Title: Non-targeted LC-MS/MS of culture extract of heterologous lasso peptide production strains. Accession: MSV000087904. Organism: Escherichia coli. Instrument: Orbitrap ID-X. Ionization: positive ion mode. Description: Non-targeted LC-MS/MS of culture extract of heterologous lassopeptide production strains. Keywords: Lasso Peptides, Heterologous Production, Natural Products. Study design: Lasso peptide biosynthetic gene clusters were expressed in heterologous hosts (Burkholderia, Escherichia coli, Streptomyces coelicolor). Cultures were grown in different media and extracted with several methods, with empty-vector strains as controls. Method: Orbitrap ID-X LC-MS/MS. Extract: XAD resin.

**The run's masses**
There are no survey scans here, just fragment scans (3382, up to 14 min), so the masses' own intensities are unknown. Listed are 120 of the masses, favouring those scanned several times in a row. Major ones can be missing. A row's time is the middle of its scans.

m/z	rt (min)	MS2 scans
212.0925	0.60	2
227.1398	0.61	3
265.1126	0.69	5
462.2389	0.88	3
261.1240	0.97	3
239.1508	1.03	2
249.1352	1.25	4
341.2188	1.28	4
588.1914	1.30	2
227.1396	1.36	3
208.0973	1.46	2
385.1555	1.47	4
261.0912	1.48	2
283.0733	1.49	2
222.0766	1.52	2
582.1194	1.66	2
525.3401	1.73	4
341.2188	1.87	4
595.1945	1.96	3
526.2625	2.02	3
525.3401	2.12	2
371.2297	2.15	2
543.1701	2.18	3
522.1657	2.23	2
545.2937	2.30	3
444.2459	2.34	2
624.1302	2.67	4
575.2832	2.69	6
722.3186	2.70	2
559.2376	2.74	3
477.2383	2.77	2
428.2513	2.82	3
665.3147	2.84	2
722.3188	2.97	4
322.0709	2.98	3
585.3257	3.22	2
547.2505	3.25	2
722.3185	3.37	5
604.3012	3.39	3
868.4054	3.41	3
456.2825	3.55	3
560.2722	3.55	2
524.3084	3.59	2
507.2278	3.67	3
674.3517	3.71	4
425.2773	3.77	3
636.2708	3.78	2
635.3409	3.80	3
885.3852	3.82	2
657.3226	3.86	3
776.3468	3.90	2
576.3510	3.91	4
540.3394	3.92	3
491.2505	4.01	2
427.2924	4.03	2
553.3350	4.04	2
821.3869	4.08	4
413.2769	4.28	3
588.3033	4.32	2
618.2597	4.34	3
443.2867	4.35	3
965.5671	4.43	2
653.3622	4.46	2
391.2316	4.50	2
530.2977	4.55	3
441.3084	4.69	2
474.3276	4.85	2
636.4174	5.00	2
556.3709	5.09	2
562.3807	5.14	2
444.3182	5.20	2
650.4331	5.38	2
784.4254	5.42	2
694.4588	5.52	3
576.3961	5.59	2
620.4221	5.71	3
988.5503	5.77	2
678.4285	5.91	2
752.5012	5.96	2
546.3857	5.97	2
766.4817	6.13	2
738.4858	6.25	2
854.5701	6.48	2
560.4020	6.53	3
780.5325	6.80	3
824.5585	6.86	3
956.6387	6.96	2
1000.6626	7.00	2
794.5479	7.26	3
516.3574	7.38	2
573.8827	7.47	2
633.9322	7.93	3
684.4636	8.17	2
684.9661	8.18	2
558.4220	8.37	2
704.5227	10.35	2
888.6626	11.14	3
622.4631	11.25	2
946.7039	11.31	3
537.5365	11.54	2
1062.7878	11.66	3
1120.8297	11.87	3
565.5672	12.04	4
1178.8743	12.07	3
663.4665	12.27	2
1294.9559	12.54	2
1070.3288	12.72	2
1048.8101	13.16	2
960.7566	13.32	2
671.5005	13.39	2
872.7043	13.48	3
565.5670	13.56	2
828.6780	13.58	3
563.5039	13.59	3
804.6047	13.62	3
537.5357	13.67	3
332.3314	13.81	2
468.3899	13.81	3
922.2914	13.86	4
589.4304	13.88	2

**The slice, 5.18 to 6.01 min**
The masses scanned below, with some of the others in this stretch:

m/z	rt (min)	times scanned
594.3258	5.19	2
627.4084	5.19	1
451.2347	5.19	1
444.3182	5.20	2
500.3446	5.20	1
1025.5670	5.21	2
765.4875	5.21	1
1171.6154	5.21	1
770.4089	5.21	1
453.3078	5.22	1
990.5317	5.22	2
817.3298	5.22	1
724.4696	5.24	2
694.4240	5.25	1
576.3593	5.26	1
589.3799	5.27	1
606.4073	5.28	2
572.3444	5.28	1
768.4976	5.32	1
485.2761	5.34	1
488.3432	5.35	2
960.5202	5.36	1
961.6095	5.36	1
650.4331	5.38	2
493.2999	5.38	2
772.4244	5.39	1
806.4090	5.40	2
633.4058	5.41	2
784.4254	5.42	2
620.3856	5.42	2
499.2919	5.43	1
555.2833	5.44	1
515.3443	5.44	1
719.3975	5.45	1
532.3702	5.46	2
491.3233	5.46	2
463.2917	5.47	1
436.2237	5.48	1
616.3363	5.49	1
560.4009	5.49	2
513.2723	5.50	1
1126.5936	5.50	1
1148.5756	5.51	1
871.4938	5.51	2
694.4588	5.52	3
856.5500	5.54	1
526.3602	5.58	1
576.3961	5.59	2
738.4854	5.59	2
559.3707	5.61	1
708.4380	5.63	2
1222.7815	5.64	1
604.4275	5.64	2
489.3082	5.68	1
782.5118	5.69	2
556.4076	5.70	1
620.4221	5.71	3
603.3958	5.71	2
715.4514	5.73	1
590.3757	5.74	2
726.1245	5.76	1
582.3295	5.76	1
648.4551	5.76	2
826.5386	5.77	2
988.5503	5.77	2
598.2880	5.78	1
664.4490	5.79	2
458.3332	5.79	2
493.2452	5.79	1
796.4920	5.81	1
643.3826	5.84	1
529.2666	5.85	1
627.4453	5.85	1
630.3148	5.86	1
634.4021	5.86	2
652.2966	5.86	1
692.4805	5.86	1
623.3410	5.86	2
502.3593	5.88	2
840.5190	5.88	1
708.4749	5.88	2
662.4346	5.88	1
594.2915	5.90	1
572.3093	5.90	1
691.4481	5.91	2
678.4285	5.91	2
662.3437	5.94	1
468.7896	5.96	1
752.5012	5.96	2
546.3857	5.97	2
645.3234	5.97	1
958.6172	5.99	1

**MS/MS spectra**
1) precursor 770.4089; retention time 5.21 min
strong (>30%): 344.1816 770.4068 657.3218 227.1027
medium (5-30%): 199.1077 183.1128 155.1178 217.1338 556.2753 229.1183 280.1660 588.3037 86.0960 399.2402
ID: C38H56N7O10+; most likely C38H55N7O10 as [M+H]+. No structure assigned.
Fragment ions:
86.0960 C5H12N+
155.1178 C8H15N2O+
183.1128 C9H15N2O2+
199.1077 C9H15N2O3+
217.1338 C13H17N2O+
227.1027 C10H15N2O4+
229.1183 C10H17N2O4+
280.1660 C14H22N3O3+
399.2402 C22H31N4O3+
556.2753 C28H38N5O7+
588.3037 C29H42N5O8+ loss of C9H14N2O2
657.3218 C32H45N6O9+ loss of C6H11NO
770.4068 precursor

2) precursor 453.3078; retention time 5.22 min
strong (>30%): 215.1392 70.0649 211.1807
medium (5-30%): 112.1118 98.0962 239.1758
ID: Composition C23H41N4O5+; not identified further.
Fragment ions:
70.0649 C4H8N+
98.0962 C6H12N+
112.1118 C7H14N+
211.1807 C12H23N2O+
215.1392 C10H19N2O3+
239.1758 C13H23N2O2+

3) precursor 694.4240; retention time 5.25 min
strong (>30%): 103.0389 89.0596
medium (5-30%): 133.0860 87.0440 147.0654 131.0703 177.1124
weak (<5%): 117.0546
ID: C30H64NO16+; most likely C30H60O16 as [M+NH4]+. No structure assigned.
Fragment ions:
87.0440 C4H7O2+
89.0596 C4H9O2+
103.0389 C4H7O3+
117.0546 C5H9O3+
131.0703 C6H11O3+
147.0654 C6H11O4+
177.1124 C8H17O4+
Candidates for C30H60O16 [M+NH4]+, with the chance of each:
0.11 CCOC(=O)COCCOCCOCCOCCOCCOCCOCCOCCOCCOCCOCCOCCOCCO (in silico)
0.04 COCCOCCOCCOCCOCCOCCOCCOCCOCCOCCOCCOCCOCCOCC(=O)OC
0.85 not listed

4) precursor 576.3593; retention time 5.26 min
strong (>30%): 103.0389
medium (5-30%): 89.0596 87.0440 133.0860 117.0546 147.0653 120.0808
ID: C25H54NO13+; most likely C25H50O13 as [M+NH4]+. No structure assigned.
Fragment ions:
87.0440 C4H7O2+
89.0596 C4H9O2+
103.0389 C4H7O3+
117.0546 C5H9O3+
147.0653 C6H11O4+

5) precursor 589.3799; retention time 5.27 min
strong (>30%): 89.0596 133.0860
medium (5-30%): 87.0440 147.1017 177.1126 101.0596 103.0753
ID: Composition C27H57O13+; not identified further. Likely class: Organooxygen compounds.
Fragment ions:
87.0440 C4H7O2+
89.0596 C4H9O2+
101.0596 C5H9O2+
103.0753 C5H11O2+
147.1017 C7H15O3+
177.1126 C8H17O4+

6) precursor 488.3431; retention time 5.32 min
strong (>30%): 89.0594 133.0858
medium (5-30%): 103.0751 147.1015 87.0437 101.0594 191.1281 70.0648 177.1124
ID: C22H50NO10+; most likely C22H46O10 as [M+NH4]+. No structure assigned.
Fragment ions:
87.0437 C4H7O2+
89.0594 C4H9O2+
101.0594 C5H9O2+
103.0751 C5H11O2+
147.1015 C7H15O3+
177.1124 C8H17O4+
191.1281 C9H19O4+
Candidates for C22H46O10 [M+NH4]+, with the chance of each:
0.28 CCCOCCOCCOCCOCCOCCOCCOCCOCCOCCOC
0.11 COCCOCCOCCOCCOCCOCCOCCOCCOCCOC(C)C
0.61 not listed

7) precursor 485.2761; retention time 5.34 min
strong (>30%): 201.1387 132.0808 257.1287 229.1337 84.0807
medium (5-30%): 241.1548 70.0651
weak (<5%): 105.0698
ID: Composition C26H37N4O5+; not identified further. Likely class: Carboxylic acids and derivatives.
Fragment ions:
70.0651 C4H8N+
84.0807 C5H10N+
105.0698 C8H9+
132.0808 C9H10N+
201.1387 C13H17N2+
229.1337 C14H17N2O+
241.1548 C12H21N2O3+
257.1287 C15H17N2O2+

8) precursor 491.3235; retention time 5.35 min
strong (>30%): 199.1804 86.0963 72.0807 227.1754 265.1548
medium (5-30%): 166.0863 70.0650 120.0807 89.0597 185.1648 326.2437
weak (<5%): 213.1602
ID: C26H43N4O5+; most likely C26H42N4O5 as [M+H]+. No structure assigned. Likely class: Polypeptides.
Fragment ions:
70.0650 C4H8N+
72.0807 C4H10N+
86.0963 C5H12N+
120.0807 C8H10N+
166.0863 C9H12NO2+
185.1648 C10H21N2O+
199.1804 C11H23N2O+
213.1602 C11H21N2O2+
227.1754 C12H23N2O2+
265.1548 C14H21N2O3+
326.2437 C17H32N3O3+ loss of C9H11NO2
Candidates for C26H42N4O5 [M+H]+, with the chance of each:
0.13 CC(C)CC(N)C(=O)NC(CC(C)C)C(=O)NC(C(=O)NC(Cc1ccccc1)C(=O)O)C(C)C
0.03 CCC(C)C(NC(=O)C(N)CC(C)C)C(=O)NC(C(=O)NC(Cc1ccccc1)C(=O)O)C(C)C (in silico)
0.84 not listed

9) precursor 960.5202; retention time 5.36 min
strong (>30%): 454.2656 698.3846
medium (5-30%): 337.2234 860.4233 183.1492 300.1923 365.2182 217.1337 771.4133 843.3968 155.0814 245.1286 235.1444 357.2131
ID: C49H70N9O11+; most likely C49H69N9O11 as [M+H]+. No structure assigned. Likely class: Carboxylic acids and derivatives.
Fragment ions:
155.0814 C7H11N2O2+
183.1492 C10H19N2O+
217.1337 C13H17N2O+
235.1444 C13H19N2O2+
245.1286 C14H17N2O2+
860.4233 C47H56N8O8+•

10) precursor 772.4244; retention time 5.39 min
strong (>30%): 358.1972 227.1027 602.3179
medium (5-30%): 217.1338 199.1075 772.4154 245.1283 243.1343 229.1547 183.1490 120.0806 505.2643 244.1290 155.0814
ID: C38H58N7O10+; most likely C38H57N7O10 as [M+H]+. No structure assigned. Likely class: Carboxylic acids and derivatives.
Fragment ions:
120.0806 C8H10N+
155.0814 C7H11N2O2+
183.1490 C10H19N2O+
199.1075 C9H15N2O3+
217.1338 C13H17N2O+
227.1027 C10H15N2O4+
229.1547 C11H21N2O3+
244.1290 C10H18N3O4+
245.1283 C14H17N2O2+
602.3179 C30H44N5O8+ loss of C8H14N2O2
772.4154 precursor

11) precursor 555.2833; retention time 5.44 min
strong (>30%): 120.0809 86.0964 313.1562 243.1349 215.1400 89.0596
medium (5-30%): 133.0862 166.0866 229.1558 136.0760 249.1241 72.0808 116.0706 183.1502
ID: C29H39N4O7+; most likely C29H38N4O7 as [M+H]+. No structure assigned.
Fragment ions:
72.0808 C4H10N+
86.0964 C5H12N+
116.0706 C5H10NO2+
120.0809 C8H10N+
136.0760 C8H10NO+
166.0866 C9H12NO2+
183.1502 C10H19N2O+
215.1400 C10H19N2O3+
229.1558 C11H21N2O3+
243.1349 C11H19N2O4+
249.1241 C13H17N2O3+
313.1562 C21H19N3+•

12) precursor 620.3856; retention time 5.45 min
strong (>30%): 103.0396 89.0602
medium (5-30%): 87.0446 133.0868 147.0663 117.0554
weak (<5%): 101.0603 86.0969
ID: C27H58NO14+; most likely C27H54O14 as [M+NH4]+. No structure assigned. Likely class: Carboxylic acids and derivatives.
Fragment ions:
87.0446 C4H7O2+
89.0602 C4H9O2+
101.0603 C5H9O2+
103.0396 C4H7O3+
117.0554 C5H9O3+

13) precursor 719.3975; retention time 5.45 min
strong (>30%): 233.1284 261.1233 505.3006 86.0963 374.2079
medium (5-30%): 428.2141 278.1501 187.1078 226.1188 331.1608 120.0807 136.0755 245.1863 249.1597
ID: Ion formula probably C35H55N6O10+.
Fragment ions:
86.0963 C5H12N+
120.0807 C8H10N+
136.0755 C8H10NO+
187.1078 C8H15N2O3+
226.1188 C10H16N3O3+
233.1284 C13H17N2O2+
245.1863 C12H25N2O3+
249.1597 C14H21N2O2+
261.1233 C14H17N2O3+
278.1501 C14H20N3O3+
374.2079 C20H28N3O4+
428.2141 C18H30N5O7+
Candidates for C35H54N6O10 [M+H]+, with the chance of each:
0.38 CCC(C)C(NC(=O)C1CCCN1C(=O)C(N)Cc1ccc(O)cc1)C(=O)NC(CC(=O)O)C(=O)NC(CC(C)C)C(=O)NC(C(=O)O)C(C)C
0.62 not listed

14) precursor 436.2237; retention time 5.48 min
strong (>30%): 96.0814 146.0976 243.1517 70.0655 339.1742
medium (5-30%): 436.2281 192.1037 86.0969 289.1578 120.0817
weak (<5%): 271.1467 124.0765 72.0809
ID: By mass alone: 96.0814 C6H10N+, 86.0969 C5H12N+, 70.0655 C4H8N+.

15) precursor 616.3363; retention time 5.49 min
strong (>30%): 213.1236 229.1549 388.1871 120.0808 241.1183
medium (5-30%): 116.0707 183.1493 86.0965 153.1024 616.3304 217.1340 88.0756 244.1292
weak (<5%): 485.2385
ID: By mass alone: 153.1024 C8H13N2O+, 120.0808 C8H10N+, 116.0707 C5H10NO2+, 88.0756 C4H10NO+, 86.0965 C5H12N+.

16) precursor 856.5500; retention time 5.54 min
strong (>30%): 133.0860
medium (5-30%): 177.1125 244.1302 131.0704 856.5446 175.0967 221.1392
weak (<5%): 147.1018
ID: By mass alone: 131.0704 C6H11O3+.

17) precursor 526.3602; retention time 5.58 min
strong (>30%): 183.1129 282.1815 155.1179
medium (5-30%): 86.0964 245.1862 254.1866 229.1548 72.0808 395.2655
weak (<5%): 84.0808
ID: Ion formula probably C26H48N5O6+.
Fragment ions:
72.0808 C4H10N+
84.0808 C5H10N+
86.0964 C5H12N+
155.1179 C8H15N2O+
183.1129 C9H15N2O2+
229.1548 C11H21N2O3+
245.1862 C12H25N2O3+
254.1866 C13H24N3O2+
282.1815 C14H24N3O3+
395.2655 C20H35N4O4+ loss of C6H13NO2

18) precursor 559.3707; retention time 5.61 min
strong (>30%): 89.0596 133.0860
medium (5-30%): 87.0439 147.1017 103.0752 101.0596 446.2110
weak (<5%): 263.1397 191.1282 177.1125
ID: C26H55O12+; most likely C26H54O12 as [M+H]+. No structure assigned. Likely class: Organooxygen compounds.
Fragment ions:
87.0439 C4H7O2+
89.0596 C4H9O2+
101.0596 C5H9O2+
103.0752 C5H11O2+
147.1017 C7H15O3+
177.1125 C8H17O4+
191.1282 C9H19O4+

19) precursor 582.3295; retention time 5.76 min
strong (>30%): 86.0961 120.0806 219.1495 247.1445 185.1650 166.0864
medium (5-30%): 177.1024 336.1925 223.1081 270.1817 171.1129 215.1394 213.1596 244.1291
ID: C31H44N5O6+; most likely C31H43N5O6 as [M+H]+. No structure assigned. Likely class: Polypeptides.
Fragment ions:
86.0961 C5H12N+
120.0806 C8H10N+
166.0864 C9H12NO2+
171.1129 C8H15N2O2+
177.1024 C10H13N2O+
185.1650 C10H21N2O+
213.1596 C11H21N2O2+
215.1394 C10H19N2O3+
219.1495 C13H19N2O+
223.1081 C11H15N2O3+
244.1291 C10H18N3O4+
247.1445 C14H19N2O2+
270.1817 C13H24N3O3+
336.1925 C17H26N3O4+

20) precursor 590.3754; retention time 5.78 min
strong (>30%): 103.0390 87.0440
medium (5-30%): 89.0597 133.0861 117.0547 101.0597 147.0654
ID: C26H56NO13+; most likely C26H52O13 as [M+NH4]+. No structure assigned. Likely class: Carboxylic acids and derivatives.
Fragment ions:
87.0440 C4H7O2+
89.0597 C4H9O2+
101.0597 C5H9O2+
103.0390 C4H7O3+
117.0547 C5H9O3+
147.0654 C6H11O4+
Candidates for C26H52O13 [M+NH4]+, with the chance of each:
0.07 COC(=O)COCCOCCOCCOCCOCCOCCOCCOCCOCCOCCOC(C)C
0.05 CC(C)(C)OC(=O)COCCOCCOCCOCCOCCOCCOCCOCCOCCOCCO
0.88 not listed

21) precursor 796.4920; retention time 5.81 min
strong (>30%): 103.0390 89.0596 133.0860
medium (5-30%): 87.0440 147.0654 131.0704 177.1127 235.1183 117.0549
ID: C35H74NO18+; most likely C35H70O18 as [M+NH4]+. No structure assigned.
Fragment ions:
87.0440 C4H7O2+
89.0596 C4H9O2+
103.0390 C4H7O3+
117.0549 C5H9O3+
131.0704 C6H11O3+
147.0654 C6H11O4+
177.1127 C8H17O4+
235.1183 C10H19O6+

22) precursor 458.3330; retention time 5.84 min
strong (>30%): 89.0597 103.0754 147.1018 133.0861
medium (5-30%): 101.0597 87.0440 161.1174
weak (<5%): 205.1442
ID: C21H48NO9+; most likely C21H44O9 as [M+NH4]+. No structure assigned. Likely class: Organooxygen compounds.
Fragment ions:
87.0440 C4H7O2+
89.0597 C4H9O2+
101.0597 C5H9O2+
103.0754 C5H11O2+
147.1018 C7H15O3+
161.1174 C8H17O3+
205.1442 C10H21O4+

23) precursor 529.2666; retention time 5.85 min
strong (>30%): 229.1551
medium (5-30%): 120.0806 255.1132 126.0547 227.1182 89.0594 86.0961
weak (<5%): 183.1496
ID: Composition C27H37N4O7+; not identified further.
Fragment ions:
86.0961 C5H12N+
120.0806 C8H10N+
126.0547 C6H8NO2+
183.1496 C10H19N2O+
227.1182 C14H15N2O+
229.1551 C11H21N2O3+
255.1132 C15H15N2O2+

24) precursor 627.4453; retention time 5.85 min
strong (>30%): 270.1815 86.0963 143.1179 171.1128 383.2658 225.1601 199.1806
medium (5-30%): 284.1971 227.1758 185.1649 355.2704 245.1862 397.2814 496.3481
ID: C31H59N6O7+; most likely C31H58N6O7 as [M+H]+. No structure assigned.
Fragment ions:
86.0963 C5H12N+
143.1179 C7H15N2O+
171.1128 C8H15N2O2+
185.1649 C10H21N2O+
199.1806 C11H23N2O+
225.1601 C12H21N2O2+
227.1758 C12H23N2O2+
245.1862 C12H25N2O3+
270.1815 C13H24N3O3+
284.1971 C14H26N3O3+
355.2704 C18H35N4O3+
383.2658 C19H35N4O4+
397.2814 C20H37N4O4+
496.3481 C25H46N5O5+ loss of C6H13NO2

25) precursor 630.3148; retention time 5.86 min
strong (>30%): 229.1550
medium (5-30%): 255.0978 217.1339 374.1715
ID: C31H44N5O9+; most likely C31H43N5O9 as [M+H]+. No structure assigned.
Fragment ions:
217.1339 C13H17N2O+
229.1550 C11H21N2O3+
255.0978 C11H15N2O5+
374.1715 C19H24N3O5+

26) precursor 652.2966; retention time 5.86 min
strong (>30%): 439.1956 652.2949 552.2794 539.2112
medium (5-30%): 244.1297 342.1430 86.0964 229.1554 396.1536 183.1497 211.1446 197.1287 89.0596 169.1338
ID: Appears at about the same time as scan 25, and the two masses fit one molecule, C31H43N5O9, as [M+H]+ there and [M+Na]+ here. That would make the ion C31H43N5NaO9+.
Fragment ions:
86.0964 C5H12N+
169.1338 C9H17N2O+
183.1497 C10H19N2O+
197.1287 C10H17N2O2+
211.1446 C11H19N2O2+
342.1430 C16H21N3NaO4+
396.1536 C19H23N3NaO5+
539.2112 C25H32N4NaO8+ loss of C6H11NO
652.2949 precursor

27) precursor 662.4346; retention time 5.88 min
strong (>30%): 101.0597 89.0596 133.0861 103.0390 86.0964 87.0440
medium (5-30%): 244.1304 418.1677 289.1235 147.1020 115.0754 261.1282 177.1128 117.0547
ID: Composition C30H64NO14+; not identified further. Likely class: Carboxylic acids and derivatives.
Fragment ions:
87.0440 C4H7O2+
89.0596 C4H9O2+
101.0597 C5H9O2+
103.0390 C4H7O3+
115.0754 C6H11O2+
117.0547 C5H9O3+
147.1020 C7H15O3+
177.1128 C8H17O4+
261.1282 C19H17O+
289.1235 C20H17O2+

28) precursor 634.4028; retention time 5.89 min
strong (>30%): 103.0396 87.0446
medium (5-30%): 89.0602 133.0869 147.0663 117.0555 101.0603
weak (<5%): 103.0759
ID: C28H60NO14+; most likely C28H56O14 as [M+NH4]+. No structure assigned.
Fragment ions:
87.0446 C4H7O2+
89.0602 C4H9O2+
101.0603 C5H9O2+
103.0396 C4H7O3+
103.0759 C5H11O2+
117.0555 C5H9O3+
Candidates for C28H56O14 [M+NH4]+, with the chance of each:
0.34 CC(C)(C)OC(=O)COCCOCCOCCOCCOCCOCCOCCOCCOCCOCCOCCO
0.12 COC(=O)COCCOCCOCCOCCOCCOCCOCCOCCOCCOCCOCCOC(C)C
0.05 CCOCCOCCOCCOCCOCCOCCOCCOCCOCCOCCOCCOCCC(=O)OC
0.49 not listed

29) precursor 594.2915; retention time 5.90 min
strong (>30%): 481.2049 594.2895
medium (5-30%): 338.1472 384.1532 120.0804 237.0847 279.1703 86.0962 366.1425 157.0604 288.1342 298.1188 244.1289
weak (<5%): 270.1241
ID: C29H41N5NaO7+; most likely C29H41N5O7 as [M+Na]+. No structure assigned.
Fragment ions:
86.0962 C5H12N+
120.0804 C8H10N+
157.0604 C6H9N2O3+
237.0847 C9H14N2NaO4+
244.1289 C10H18N3O4+
270.1241 C15H16N3O2+
279.1703 C15H23N2O3+
288.1342 C15H18N3O3+
298.1188 C16H16N3O3+
481.2049 C23H30N4NaO6+ loss of C6H11NO
594.2895 precursor

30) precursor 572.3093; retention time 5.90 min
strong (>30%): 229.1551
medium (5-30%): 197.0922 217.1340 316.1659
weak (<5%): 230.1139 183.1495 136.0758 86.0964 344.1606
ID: Elutes with scan 29, and together they fit one molecule, C29H41N5O7, as [M+Na]+ there and [M+H]+ here. So this ion is probably C29H42N5O7+.
Fragment ions:
86.0964 C5H12N+
136.0758 C8H10NO+
183.1495 C10H19N2O+
197.0922 C9H13N2O3+
217.1340 C13H17N2O+
229.1551 C11H21N2O3+
230.1139 C9H16N3O4+
316.1659 C17H22N3O3+
344.1606 C18H22N3O4+

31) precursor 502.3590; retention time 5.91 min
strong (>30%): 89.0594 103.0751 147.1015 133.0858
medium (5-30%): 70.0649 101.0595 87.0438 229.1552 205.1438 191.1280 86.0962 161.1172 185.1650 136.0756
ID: Composition C23H52NO10+; not identified further. Likely class: Organooxygen compounds.
Fragment ions:
87.0438 C4H7O2+
89.0594 C4H9O2+
101.0595 C5H9O2+
103.0751 C5H11O2+
147.1015 C7H15O3+
161.1172 C8H17O3+
191.1280 C9H19O4+
205.1438 C10H21O4+

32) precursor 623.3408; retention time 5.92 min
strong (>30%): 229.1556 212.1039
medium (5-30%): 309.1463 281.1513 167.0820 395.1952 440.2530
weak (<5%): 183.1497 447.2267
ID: C29H47N6O9+; most likely C29H46N6O9 as [M+H]+. No structure assigned.
Fragment ions:
167.0820 C8H11N2O2+
183.1497 C10H19N2O+
212.1039 C9H14N3O3+
229.1556 C11H21N2O3+
281.1513 C15H17N6+
309.1463 C16H17N6O+
447.2267 C27H31N2O4+

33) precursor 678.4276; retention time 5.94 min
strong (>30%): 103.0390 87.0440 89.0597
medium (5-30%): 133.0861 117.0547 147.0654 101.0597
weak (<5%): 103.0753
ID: C30H64NO15+; most likely C30H60O15 as [M+NH4]+. No structure assigned. Likely class: Carboxylic acids and derivatives.
Fragment ions:
87.0440 C4H7O2+
89.0597 C4H9O2+
101.0597 C5H9O2+
103.0390 C4H7O3+
103.0753 C5H11O2+
117.0547 C5H9O3+
147.0654 C6H11O4+
Candidates for C30H60O15 [M+NH4]+, with the chance of each:
0.16 CC(C)(C)OC(=O)COCCOCCOCCOCCOCCOCCOCCOCCOCCOCCOCCOCCO
0.08 COC(=O)COCCOCCOCCOCCOCCOCCOCCOCCOCCOCCOCCOCCOC(C)C
0.76 not listed

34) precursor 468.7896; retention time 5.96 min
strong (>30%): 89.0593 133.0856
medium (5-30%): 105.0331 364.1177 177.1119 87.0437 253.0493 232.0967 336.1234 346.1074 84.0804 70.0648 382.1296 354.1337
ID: By mass alone: 89.0593 C4H9O2+, 87.0437 C4H7O2+, 84.0804 C5H10N+, 70.0648 C4H8N+.

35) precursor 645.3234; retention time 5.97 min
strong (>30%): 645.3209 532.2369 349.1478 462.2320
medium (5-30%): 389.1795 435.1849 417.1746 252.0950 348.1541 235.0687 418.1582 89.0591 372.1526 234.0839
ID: C29H46N6NaO9+; most likely C29H46N6O9 as [M+Na]+. No structure assigned.
Fragment ions:
89.0591 C4H9O2+
235.0687 C9H12N2NaO4+
462.2320 C20H33N5NaO6+ loss of C9H13NO3
532.2369 C23H35N5NaO8+ loss of C6H11NO
645.3209 precursor

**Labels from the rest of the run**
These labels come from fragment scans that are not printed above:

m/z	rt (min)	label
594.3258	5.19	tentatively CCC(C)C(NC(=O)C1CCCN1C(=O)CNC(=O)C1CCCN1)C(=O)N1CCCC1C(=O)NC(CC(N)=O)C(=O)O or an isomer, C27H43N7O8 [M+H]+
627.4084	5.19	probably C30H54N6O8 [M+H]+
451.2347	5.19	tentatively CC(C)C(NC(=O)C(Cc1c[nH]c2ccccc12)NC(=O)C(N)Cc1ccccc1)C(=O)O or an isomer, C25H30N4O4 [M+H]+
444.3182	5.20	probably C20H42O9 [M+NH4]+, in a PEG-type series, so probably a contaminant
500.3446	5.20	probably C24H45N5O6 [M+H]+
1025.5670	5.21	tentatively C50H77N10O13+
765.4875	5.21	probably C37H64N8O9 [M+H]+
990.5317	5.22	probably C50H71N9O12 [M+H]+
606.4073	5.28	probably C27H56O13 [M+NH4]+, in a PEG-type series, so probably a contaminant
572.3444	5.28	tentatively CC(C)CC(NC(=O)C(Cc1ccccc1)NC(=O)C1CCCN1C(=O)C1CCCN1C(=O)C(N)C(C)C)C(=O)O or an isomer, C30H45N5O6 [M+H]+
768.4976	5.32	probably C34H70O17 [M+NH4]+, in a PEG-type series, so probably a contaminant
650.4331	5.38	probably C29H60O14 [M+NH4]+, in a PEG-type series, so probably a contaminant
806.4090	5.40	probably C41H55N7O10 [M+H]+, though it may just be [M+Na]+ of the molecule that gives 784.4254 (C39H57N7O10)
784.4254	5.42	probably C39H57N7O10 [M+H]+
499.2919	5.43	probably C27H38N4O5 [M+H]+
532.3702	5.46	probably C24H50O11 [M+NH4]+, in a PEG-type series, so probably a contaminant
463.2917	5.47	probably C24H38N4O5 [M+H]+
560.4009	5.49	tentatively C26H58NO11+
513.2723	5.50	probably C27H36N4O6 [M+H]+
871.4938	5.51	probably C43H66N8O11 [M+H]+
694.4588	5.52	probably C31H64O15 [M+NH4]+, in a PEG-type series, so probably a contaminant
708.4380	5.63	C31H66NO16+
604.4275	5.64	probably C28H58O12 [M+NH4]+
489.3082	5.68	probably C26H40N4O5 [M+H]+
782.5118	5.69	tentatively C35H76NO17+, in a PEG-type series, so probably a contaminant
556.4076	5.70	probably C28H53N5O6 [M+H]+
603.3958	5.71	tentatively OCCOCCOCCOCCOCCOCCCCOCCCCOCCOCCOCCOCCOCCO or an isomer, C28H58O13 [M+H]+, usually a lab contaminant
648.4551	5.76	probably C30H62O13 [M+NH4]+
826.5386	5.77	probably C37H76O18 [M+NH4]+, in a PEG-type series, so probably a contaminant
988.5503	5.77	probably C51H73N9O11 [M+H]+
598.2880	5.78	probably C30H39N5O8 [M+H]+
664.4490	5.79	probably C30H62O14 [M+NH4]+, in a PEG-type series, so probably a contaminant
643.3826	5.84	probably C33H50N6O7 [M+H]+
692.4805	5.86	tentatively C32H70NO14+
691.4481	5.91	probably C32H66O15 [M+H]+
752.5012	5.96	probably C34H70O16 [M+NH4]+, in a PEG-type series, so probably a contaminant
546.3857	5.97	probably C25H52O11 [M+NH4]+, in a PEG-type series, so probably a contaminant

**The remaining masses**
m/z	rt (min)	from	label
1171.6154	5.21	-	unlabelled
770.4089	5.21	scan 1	probably C38H55N7O10 [M+H]+
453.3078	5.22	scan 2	C23H41N4O5+
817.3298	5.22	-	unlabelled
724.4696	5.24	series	probably a PEG-type polymer or detergent, in a series 44.026 Da apart in neutral mass
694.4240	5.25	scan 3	probably C30H60O16 [M+NH4]+
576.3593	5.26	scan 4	probably C25H50O13 [M+NH4]+
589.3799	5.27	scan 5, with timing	probably [M+H]+ of the molecule that gives 606.4073 (C27H56O13), in a PEG-type series, so probably a contaminant
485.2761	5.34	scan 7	C26H37N4O5+
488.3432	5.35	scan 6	probably C22H46O10 [M+NH4]+, in a PEG-type series, so probably a contaminant
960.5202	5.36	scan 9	probably C49H69N9O11 [M+H]+
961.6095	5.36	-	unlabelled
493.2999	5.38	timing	probably [M+Na]+ of the molecule that gives 488.3432 (C22H46O10), in a PEG-type series, so probably a contaminant
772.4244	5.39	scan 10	probably C38H57N7O10 [M+H]+
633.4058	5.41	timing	probably [M+H]+ of the molecule that gives 650.4331 (C29H60O14), in a PEG-type series, so probably a contaminant
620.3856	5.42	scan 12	probably C27H54O14 [M+NH4]+
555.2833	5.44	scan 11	probably C29H38N4O7 [M+H]+
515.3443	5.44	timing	probably [M+H]+ of the molecule that gives 532.3702 (C24H50O11), in a PEG-type series, so probably a contaminant
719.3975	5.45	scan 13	tentatively C35H55N6O10+
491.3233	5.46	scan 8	probably C26H42N4O5 [M+H]+
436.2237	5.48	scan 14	unlabelled
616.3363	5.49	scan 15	unlabelled
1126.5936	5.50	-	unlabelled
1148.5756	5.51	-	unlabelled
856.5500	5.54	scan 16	unlabelled
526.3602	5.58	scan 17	tentatively C26H48N5O6+
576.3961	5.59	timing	probably [M+NH4]+ of the molecule that gives 559.3707 (C26H54O12)
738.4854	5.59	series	probably a PEG-type polymer or detergent, in a series 44.026 Da apart in neutral mass
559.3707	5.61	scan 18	probably C26H54O12 [M+H]+
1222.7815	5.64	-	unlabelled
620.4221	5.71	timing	probably [M+NH4]+ of the molecule that gives 603.3958 (tentatively OCCOCCOCCOCCOCCOCCCCOCCCCOCCOCCOCCOCCOCCO or an isomer), usually a lab contaminant
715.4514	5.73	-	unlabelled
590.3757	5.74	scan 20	probably C26H52O13 [M+NH4]+, in a PEG-type series, so probably a contaminant
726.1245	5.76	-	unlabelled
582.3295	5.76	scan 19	probably C31H43N5O6 [M+H]+
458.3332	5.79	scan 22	probably C21H44O9 [M+NH4]+, in a PEG-type series, so probably a contaminant
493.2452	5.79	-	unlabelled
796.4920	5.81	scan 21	probably C35H70O18 [M+NH4]+
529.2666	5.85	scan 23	C27H37N4O7+
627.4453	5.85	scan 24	probably C31H58N6O7 [M+H]+
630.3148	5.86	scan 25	probably C31H43N5O9 [M+H]+
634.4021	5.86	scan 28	probably C28H56O14 [M+NH4]+, in a PEG-type series, so probably a contaminant
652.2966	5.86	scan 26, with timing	probably [M+Na]+ of the molecule that gives 630.3148 (C31H43N5O9)
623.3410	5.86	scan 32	probably C29H46N6O9 [M+H]+
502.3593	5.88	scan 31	C23H52NO10+, in a PEG-type series, so probably a contaminant
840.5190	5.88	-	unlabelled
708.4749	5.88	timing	probably [M+NH4]+ of the molecule that gives 691.4481 (C32H66O15)
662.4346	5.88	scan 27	C30H64NO14+
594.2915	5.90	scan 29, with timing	probably [M+Na]+ of the molecule that gives 572.3093 (C29H41N5O7)
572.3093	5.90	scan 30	probably C29H41N5O7 [M+H]+
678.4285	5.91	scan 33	probably C30H60O15 [M+NH4]+, in a PEG-type series, so probably a contaminant
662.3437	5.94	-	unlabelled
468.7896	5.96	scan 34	unlabelled
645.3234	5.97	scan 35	probably C29H46N6O9 [M+Na]+
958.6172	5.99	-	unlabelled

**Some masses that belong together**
- At 5.28 min, 2 masses probably come from one molecule, C27H56O13, in a PEG-type series, so probably a contaminant: 606.4073 [M+NH4]+ and 589.3799 [M+H]+.
- At 5.35 min, 2 masses probably come from one molecule, C22H46O10, in a PEG-type series, so probably a contaminant: 488.3432 [M+NH4]+ and 493.2999 [M+Na]+.
- At 5.38 min, 2 masses probably come from one molecule, C29H60O14, in a PEG-type series, so probably a contaminant: 650.4331 [M+NH4]+ and 633.4058 [M+H]+.
- At 5.46 min, 2 masses probably come from one molecule, C24H50O11, in a PEG-type series, so probably a contaminant: 532.3702 [M+NH4]+ and 515.3443 [M+H]+.
- At 5.61 min, 2 masses probably come from one molecule, C26H54O12: 559.3707 [M+H]+ and 576.3961 [M+NH4]+.
- At 5.71 min, 2 masses probably come from one molecule, tentatively OCCOCCOCCOCCOCCOCCCCOCCCCOCCOCCOCCOCCOCCO or an isomer (C28H58O13), usually a lab contaminant: 603.3958 [M+H]+ and 620.4221 [M+NH4]+.
- At 5.86 min, 2 masses probably come from one molecule, C31H43N5O9: 630.3148 [M+H]+ and 652.2966 [M+Na]+.
- At 5.90 min, 2 masses probably come from one molecule, C29H41N5O7: 572.3093 [M+H]+ and 594.2915 [M+Na]+.
- At 5.91 min, 2 masses probably come from one molecule, C32H66O15: 691.4481 [M+H]+ and 708.4749 [M+NH4]+.